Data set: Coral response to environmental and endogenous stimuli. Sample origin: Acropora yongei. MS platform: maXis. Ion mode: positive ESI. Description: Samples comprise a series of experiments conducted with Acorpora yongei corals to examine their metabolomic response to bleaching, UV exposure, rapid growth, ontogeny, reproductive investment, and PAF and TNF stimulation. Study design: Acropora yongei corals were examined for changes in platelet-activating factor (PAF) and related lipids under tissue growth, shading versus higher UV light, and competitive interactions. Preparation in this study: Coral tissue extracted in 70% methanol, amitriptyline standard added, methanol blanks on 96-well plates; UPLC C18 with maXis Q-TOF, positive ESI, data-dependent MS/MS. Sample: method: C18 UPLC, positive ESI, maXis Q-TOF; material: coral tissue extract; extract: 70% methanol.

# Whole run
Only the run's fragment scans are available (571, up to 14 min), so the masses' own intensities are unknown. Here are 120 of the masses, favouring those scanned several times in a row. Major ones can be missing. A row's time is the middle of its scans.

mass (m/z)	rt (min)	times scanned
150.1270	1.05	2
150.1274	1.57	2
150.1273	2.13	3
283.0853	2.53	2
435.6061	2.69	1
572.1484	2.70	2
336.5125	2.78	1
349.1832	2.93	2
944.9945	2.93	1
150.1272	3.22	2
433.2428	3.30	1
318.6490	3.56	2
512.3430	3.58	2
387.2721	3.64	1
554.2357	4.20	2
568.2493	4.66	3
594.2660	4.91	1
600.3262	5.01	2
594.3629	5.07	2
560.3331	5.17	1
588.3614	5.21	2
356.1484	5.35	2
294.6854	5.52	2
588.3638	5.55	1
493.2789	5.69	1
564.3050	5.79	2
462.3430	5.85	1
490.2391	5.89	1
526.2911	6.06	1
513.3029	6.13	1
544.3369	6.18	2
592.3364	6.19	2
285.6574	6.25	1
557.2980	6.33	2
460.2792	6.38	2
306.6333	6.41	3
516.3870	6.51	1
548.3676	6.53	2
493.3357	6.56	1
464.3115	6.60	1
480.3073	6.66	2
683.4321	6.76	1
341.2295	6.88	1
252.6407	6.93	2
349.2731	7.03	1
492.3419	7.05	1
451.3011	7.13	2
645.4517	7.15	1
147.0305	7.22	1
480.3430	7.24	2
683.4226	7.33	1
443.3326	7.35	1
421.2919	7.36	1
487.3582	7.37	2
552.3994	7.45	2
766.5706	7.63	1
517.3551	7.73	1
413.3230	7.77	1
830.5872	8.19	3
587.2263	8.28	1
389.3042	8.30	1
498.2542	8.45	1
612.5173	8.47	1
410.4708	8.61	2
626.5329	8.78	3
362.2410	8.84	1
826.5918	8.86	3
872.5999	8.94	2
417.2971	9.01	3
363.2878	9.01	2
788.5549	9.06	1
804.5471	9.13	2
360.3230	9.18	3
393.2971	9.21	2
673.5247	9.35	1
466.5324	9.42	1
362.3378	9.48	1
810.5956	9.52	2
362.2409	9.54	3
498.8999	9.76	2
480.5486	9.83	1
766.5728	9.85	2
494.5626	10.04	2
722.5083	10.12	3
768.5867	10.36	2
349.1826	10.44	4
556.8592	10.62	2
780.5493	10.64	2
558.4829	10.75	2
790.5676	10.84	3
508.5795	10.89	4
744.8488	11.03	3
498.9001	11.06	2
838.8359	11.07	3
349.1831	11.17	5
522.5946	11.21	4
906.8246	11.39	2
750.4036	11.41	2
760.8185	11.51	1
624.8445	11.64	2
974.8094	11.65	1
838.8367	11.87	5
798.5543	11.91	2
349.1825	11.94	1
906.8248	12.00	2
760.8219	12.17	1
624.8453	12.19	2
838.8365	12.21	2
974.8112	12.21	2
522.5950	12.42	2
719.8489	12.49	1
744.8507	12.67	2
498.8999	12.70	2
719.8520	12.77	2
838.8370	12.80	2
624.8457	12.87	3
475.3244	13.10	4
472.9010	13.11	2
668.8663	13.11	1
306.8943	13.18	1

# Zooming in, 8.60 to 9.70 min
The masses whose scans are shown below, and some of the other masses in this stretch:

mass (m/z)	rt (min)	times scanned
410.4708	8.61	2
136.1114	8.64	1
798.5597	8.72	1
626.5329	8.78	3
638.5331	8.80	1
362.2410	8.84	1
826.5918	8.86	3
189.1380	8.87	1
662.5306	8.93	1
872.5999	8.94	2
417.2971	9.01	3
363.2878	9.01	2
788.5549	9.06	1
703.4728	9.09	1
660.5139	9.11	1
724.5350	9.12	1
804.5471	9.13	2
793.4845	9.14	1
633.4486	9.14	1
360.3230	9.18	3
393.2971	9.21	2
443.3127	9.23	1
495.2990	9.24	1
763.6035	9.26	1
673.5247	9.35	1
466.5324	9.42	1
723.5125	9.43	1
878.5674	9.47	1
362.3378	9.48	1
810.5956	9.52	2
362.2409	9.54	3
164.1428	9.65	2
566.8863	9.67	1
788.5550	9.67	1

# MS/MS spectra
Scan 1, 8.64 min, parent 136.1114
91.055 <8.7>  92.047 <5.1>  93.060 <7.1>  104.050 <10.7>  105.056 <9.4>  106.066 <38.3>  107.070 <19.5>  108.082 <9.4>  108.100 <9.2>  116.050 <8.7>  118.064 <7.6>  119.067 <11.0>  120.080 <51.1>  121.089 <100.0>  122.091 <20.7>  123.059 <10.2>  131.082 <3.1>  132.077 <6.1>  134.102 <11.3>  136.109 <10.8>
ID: Best ion formula, uncertain: C9H14N+. A better scan would help confirm this.
Peak formulas, by exact mass:
m/z 91.055 C7H7+
m/z 106.066 C7H8N+
m/z 108.082 C7H10N+
m/z 120.080 C8H10N+

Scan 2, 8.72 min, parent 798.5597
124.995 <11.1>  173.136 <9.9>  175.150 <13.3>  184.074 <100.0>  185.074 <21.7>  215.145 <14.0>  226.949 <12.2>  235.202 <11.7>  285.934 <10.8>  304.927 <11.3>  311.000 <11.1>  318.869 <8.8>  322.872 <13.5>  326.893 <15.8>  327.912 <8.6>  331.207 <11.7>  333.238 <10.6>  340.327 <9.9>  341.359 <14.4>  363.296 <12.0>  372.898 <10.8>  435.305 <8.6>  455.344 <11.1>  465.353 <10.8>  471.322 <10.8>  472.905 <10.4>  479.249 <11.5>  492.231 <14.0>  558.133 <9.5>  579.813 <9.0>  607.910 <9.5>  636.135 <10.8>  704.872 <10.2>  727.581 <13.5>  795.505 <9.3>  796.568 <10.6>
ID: Best ion formula, uncertain: C44H81NO9P+.
Peak formulas, by exact mass:
m/z 215.145 C15H19O+
m/z 455.344 C23H52O6P+
m/z 471.322 C26H48O5P+
m/z 492.231 C22H39NO9P+

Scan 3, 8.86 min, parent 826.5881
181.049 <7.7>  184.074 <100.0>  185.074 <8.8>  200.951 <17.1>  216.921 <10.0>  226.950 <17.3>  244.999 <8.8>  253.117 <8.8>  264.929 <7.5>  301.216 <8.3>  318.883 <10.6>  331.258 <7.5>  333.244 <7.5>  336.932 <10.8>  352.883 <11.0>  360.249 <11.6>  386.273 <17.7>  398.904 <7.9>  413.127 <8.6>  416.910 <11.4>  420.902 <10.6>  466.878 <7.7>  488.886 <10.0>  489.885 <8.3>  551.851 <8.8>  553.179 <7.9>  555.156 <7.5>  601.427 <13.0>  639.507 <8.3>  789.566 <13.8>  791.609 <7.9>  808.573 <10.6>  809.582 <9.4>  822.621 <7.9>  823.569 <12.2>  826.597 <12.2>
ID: Best ion formula, uncertain: C46H85NO9P+.

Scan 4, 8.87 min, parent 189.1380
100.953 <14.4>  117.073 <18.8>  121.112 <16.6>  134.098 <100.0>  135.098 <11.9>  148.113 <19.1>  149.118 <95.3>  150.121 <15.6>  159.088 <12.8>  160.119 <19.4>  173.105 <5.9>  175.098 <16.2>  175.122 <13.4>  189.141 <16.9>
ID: Best ion formula, uncertain: C12H17N2+. A better scan would help confirm this.
Peak formulas, by exact mass:
m/z 134.098 C9H12N+
m/z 148.113 C10H14N+
m/z 175.122 C11H15N2+

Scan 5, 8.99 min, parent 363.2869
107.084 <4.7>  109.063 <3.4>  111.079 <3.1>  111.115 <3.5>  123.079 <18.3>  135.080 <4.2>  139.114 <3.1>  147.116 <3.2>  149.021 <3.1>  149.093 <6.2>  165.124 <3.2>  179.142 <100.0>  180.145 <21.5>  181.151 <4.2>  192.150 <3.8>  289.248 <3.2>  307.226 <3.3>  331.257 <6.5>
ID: Likely formula C23H38O3 ([M+H]+, ion C23H39O3+).
Peak formulas, by exact mass:
m/z 107.084 C8H11+
m/z 123.079 C8H11O+
m/z 135.080 C9H11O+
m/z 179.142 C12H19O+
Candidates for C23H38O3 [M+H]+, with the chance of each:
methyl 11-(3,4-dimethyl-5-pentylfuran-2-yl)undec-10-enoate, CCCCCc1oc(C=CCCCCCCCCC(=O)OC)c(C)c1C 0.39
not listed 0.61

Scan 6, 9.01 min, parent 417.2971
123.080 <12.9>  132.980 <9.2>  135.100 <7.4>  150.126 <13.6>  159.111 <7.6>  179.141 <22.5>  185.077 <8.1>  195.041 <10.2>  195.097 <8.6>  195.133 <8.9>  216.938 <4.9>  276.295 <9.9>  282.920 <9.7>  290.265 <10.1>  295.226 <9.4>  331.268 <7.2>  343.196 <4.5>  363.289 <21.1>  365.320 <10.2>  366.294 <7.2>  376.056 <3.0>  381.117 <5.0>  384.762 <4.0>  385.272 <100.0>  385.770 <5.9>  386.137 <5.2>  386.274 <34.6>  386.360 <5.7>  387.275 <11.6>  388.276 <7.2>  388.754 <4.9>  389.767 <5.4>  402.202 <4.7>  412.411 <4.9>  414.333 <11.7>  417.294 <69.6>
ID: Likely formula C24H42O4 ([M+Na]+, ion C24H42NaO4+). A better scan would help confirm this.
Peak formulas, by exact mass:
m/z 123.080 C8H11O+
m/z 179.141 C10H20NaO+
m/z 185.077 C7H14NaO4+
m/z 385.272 C23H38NaO3+
m/z 417.294 precursor

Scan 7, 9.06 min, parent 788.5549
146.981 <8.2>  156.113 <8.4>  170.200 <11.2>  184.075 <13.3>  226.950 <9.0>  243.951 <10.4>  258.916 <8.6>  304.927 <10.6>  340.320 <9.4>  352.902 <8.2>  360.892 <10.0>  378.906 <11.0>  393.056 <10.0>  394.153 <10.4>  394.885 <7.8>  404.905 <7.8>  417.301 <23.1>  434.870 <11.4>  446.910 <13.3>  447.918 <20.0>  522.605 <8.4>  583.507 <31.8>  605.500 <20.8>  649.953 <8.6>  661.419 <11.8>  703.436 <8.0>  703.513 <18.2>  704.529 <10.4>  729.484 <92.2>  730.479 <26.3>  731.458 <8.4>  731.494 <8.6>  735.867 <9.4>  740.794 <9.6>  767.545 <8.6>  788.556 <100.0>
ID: Tentatively the lipid PC O-36:5 (C44H80NO7P, [M+Na]+). Another ion of the same compound would help confirm this.
Peak formulas, by exact mass:
m/z 146.981 C2H5NaO4P+
m/z 340.320 C21H42NO2+
m/z 661.419 C36H63NaO7P+
m/z 729.484 C41H71NaO7P+
m/z 730.479 C40H70NNaO7P+
m/z 731.494 C41H73NaO7P+
m/z 788.556 precursor

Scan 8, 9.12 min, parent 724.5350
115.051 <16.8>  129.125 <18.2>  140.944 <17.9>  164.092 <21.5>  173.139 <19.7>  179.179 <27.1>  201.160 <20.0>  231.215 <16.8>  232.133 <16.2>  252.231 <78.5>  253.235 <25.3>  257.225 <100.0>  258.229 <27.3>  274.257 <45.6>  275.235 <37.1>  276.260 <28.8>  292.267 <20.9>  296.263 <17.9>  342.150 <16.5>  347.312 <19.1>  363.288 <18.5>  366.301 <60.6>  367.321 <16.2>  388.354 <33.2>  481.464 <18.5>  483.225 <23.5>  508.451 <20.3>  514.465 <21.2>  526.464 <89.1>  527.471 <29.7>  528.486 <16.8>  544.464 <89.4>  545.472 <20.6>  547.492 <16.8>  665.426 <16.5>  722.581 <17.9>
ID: Best ion formula, uncertain: C41H74NO9+.
Peak formulas, by exact mass:
m/z 164.092 C6H14NO4+
m/z 179.179 C13H23+
m/z 232.133 C14H18NO2+
m/z 252.231 C16H30NO+
m/z 257.225 C19H29+
m/z 275.235 C19H31O+
m/z 292.267 C19H34NO+
m/z 347.312 C20H43O4+
m/z 363.288 C23H39O3+
m/z 366.301 C22H40NO3+
m/z 367.321 C23H43O3+
m/z 481.464 C31H61O3+
m/z 514.465 C34H60NO2+
m/z 526.464 C35H60NO2+
m/z 527.471 C32H63O5+
Candidates for C41H73NO9 [M+H]+, with the chance of each:
CCCCCCCCCCCCCCC(O)C(O)C(COC1OC(CO)C(O)C(O)C1O)NC(=O)CCCCCCCCCCc1ccccc1 0.37
CCCCCCCCCCCCCCCCCCCCCCCC(=O)NC(COC1OC(CO)C(O)C(O)C1O)C(O)C(O)Cc1ccccc1 0.04
not listed 0.59

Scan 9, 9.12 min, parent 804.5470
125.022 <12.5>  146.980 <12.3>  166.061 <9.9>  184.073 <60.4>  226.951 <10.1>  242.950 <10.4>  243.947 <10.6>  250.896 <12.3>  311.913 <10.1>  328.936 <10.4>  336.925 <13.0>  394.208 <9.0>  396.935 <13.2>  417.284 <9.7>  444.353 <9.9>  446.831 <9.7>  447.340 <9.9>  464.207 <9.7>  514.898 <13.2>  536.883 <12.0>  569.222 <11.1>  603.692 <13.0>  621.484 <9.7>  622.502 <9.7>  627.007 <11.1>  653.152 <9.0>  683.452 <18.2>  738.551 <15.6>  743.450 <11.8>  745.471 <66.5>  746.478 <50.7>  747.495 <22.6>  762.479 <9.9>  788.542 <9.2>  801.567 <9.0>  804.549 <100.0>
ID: Best ion formula, uncertain: C44H80NNaO8P+. Another ion of the same compound would help confirm this.

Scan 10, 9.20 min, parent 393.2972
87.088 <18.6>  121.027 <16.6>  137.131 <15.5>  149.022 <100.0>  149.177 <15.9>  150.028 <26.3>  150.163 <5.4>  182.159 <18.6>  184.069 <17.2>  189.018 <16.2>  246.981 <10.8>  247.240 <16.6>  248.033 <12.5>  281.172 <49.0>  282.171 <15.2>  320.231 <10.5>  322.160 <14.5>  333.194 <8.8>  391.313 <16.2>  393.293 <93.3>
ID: Tentatively Di(2-ethylhexyl) adipate, CCCCC(CC)COC(=O)CCCCC(=O)OCC(CC)CCCC (C22H42O4, [M+Na]+). Class: Fatty Acyls. A better scan would help confirm this.
Peak formulas, by exact mass:
m/z 281.172 C14H26NaO4+
m/z 393.293 precursor
Candidates for C22H42O4 [M+Na]+, with the chance of each:
Di(2-ethylhexyl) adipate, CCCCC(CC)COC(=O)CCCCC(=O)OCC(CC)CCCC 0.60
Dioctyl adipate, CCCCCCCCOC(=O)CCCCC(=O)OCCCCCCCC 0.13
bis(6-methylheptyl) hexanedioate, CC(C)CCCCCOC(=O)CCCCC(=O)OCCCCCC(C)C 0.03
not listed 0.24

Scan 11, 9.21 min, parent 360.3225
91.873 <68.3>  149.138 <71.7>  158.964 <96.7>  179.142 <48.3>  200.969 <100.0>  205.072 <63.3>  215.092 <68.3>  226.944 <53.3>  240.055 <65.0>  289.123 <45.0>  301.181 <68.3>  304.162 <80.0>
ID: Best ion formula, uncertain: C22H43NNaO+. Another ion of the same compound would help confirm this. Some main peaks are unassigned, so the spectrum may be mixed.

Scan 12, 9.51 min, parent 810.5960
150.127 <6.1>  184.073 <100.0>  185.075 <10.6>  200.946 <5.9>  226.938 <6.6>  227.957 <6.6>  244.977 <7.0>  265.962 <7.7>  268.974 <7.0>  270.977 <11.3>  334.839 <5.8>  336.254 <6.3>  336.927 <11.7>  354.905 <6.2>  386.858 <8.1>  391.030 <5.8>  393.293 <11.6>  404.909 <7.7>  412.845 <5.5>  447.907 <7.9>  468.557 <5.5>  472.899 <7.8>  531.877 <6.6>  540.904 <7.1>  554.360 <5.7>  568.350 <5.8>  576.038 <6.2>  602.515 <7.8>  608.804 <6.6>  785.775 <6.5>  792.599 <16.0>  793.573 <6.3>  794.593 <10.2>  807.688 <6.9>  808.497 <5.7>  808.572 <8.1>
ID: Likely the lipid PC 38:4 (C46H84NO8P, [M+H]+).
Peak formulas, by exact mass:
m/z 150.127 C10H16N+
m/z 184.073 C5H15NO4P+
m/z 336.254 C20H34NO3+
m/z 554.360 C30H53NO6P+
m/z 602.515 C38H68NO4+
m/z 792.599 C46H83NO7P+
m/z 793.573 C46H82O8P+

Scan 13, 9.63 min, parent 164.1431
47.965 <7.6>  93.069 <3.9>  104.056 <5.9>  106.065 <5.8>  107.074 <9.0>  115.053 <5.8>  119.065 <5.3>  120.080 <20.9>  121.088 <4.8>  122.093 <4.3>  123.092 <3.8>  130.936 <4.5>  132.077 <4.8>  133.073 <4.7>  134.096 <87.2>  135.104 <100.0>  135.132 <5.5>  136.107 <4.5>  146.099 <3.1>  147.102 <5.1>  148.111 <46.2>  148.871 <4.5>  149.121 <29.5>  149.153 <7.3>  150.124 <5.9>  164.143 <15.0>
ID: Likely formula C11H17N ([M+H]+, ion C11H18N+).
Peak formulas, by exact mass:
m/z 106.065 C7H8N+
m/z 120.080 C8H10N+
m/z 134.096 C9H12N+
m/z 148.111 C10H14N+
m/z 164.143 precursor

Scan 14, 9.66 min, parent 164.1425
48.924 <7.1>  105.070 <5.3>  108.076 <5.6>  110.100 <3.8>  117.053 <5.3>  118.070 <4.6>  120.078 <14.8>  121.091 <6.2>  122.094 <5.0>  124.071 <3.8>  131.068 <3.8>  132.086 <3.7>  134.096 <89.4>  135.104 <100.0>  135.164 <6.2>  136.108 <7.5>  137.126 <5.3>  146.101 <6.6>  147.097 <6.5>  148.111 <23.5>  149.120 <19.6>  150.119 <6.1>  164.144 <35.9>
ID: Likely formula C11H17N ([M+H]+, ion C11H18N+). A better scan would help confirm this.
Peak formulas, by exact mass:
m/z 105.070 C8H9+
m/z 134.096 C9H12N+
m/z 148.111 C10H14N+
m/z 164.144 precursor

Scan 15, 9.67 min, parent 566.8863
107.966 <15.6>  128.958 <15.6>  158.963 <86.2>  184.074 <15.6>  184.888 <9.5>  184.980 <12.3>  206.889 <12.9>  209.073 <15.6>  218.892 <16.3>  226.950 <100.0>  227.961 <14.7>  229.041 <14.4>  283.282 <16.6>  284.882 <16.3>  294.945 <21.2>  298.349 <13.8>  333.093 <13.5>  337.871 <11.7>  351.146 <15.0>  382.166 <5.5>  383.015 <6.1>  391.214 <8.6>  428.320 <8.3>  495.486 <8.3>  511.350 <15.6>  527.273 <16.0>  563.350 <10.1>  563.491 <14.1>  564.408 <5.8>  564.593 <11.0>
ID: Likely salt cluster ion. A better scan would help confirm this.

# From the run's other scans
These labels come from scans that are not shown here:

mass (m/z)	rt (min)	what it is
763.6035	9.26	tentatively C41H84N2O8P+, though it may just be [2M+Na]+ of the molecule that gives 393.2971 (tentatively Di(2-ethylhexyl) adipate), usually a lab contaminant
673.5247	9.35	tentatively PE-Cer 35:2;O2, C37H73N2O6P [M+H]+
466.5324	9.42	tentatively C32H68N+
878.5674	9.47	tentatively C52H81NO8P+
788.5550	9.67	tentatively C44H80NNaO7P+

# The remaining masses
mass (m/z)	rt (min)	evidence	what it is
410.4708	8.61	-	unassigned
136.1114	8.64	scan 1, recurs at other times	tentatively C9H14N+ (perhaps background, or a peak's tail)
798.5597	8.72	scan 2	tentatively C44H81NO9P+
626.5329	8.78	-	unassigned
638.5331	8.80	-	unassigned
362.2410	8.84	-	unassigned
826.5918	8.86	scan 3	tentatively C46H85NO9P+
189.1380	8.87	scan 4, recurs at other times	tentatively C12H17N2+ (perhaps background, or a peak's tail)
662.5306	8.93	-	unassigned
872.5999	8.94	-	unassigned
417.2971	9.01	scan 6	probably C24H42O4 [M+Na]+
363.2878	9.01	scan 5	probably C23H38O3 [M+H]+
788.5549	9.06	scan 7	tentatively PC O-36:5, C44H80NO7P [M+Na]+
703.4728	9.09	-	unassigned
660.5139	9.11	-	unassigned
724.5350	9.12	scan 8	tentatively C41H74NO9+
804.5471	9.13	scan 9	tentatively C44H80NNaO8P+
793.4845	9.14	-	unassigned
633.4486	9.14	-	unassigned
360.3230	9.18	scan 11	tentatively C22H43NNaO+ (the spectrum may be mixed)
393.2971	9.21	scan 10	tentatively Di(2-ethylhexyl) adipate, C22H42O4 [M+Na]+, usually a lab contaminant
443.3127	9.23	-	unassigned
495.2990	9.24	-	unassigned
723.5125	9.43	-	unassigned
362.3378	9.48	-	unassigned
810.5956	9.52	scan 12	likely PC 38:4, C46H84NO8P [M+H]+
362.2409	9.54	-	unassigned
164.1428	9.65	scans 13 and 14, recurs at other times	probably C11H17N [M+H]+ (perhaps background, or a peak's tail)
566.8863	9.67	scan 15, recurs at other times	probably a salt cluster ion (perhaps background, or a peak's tail)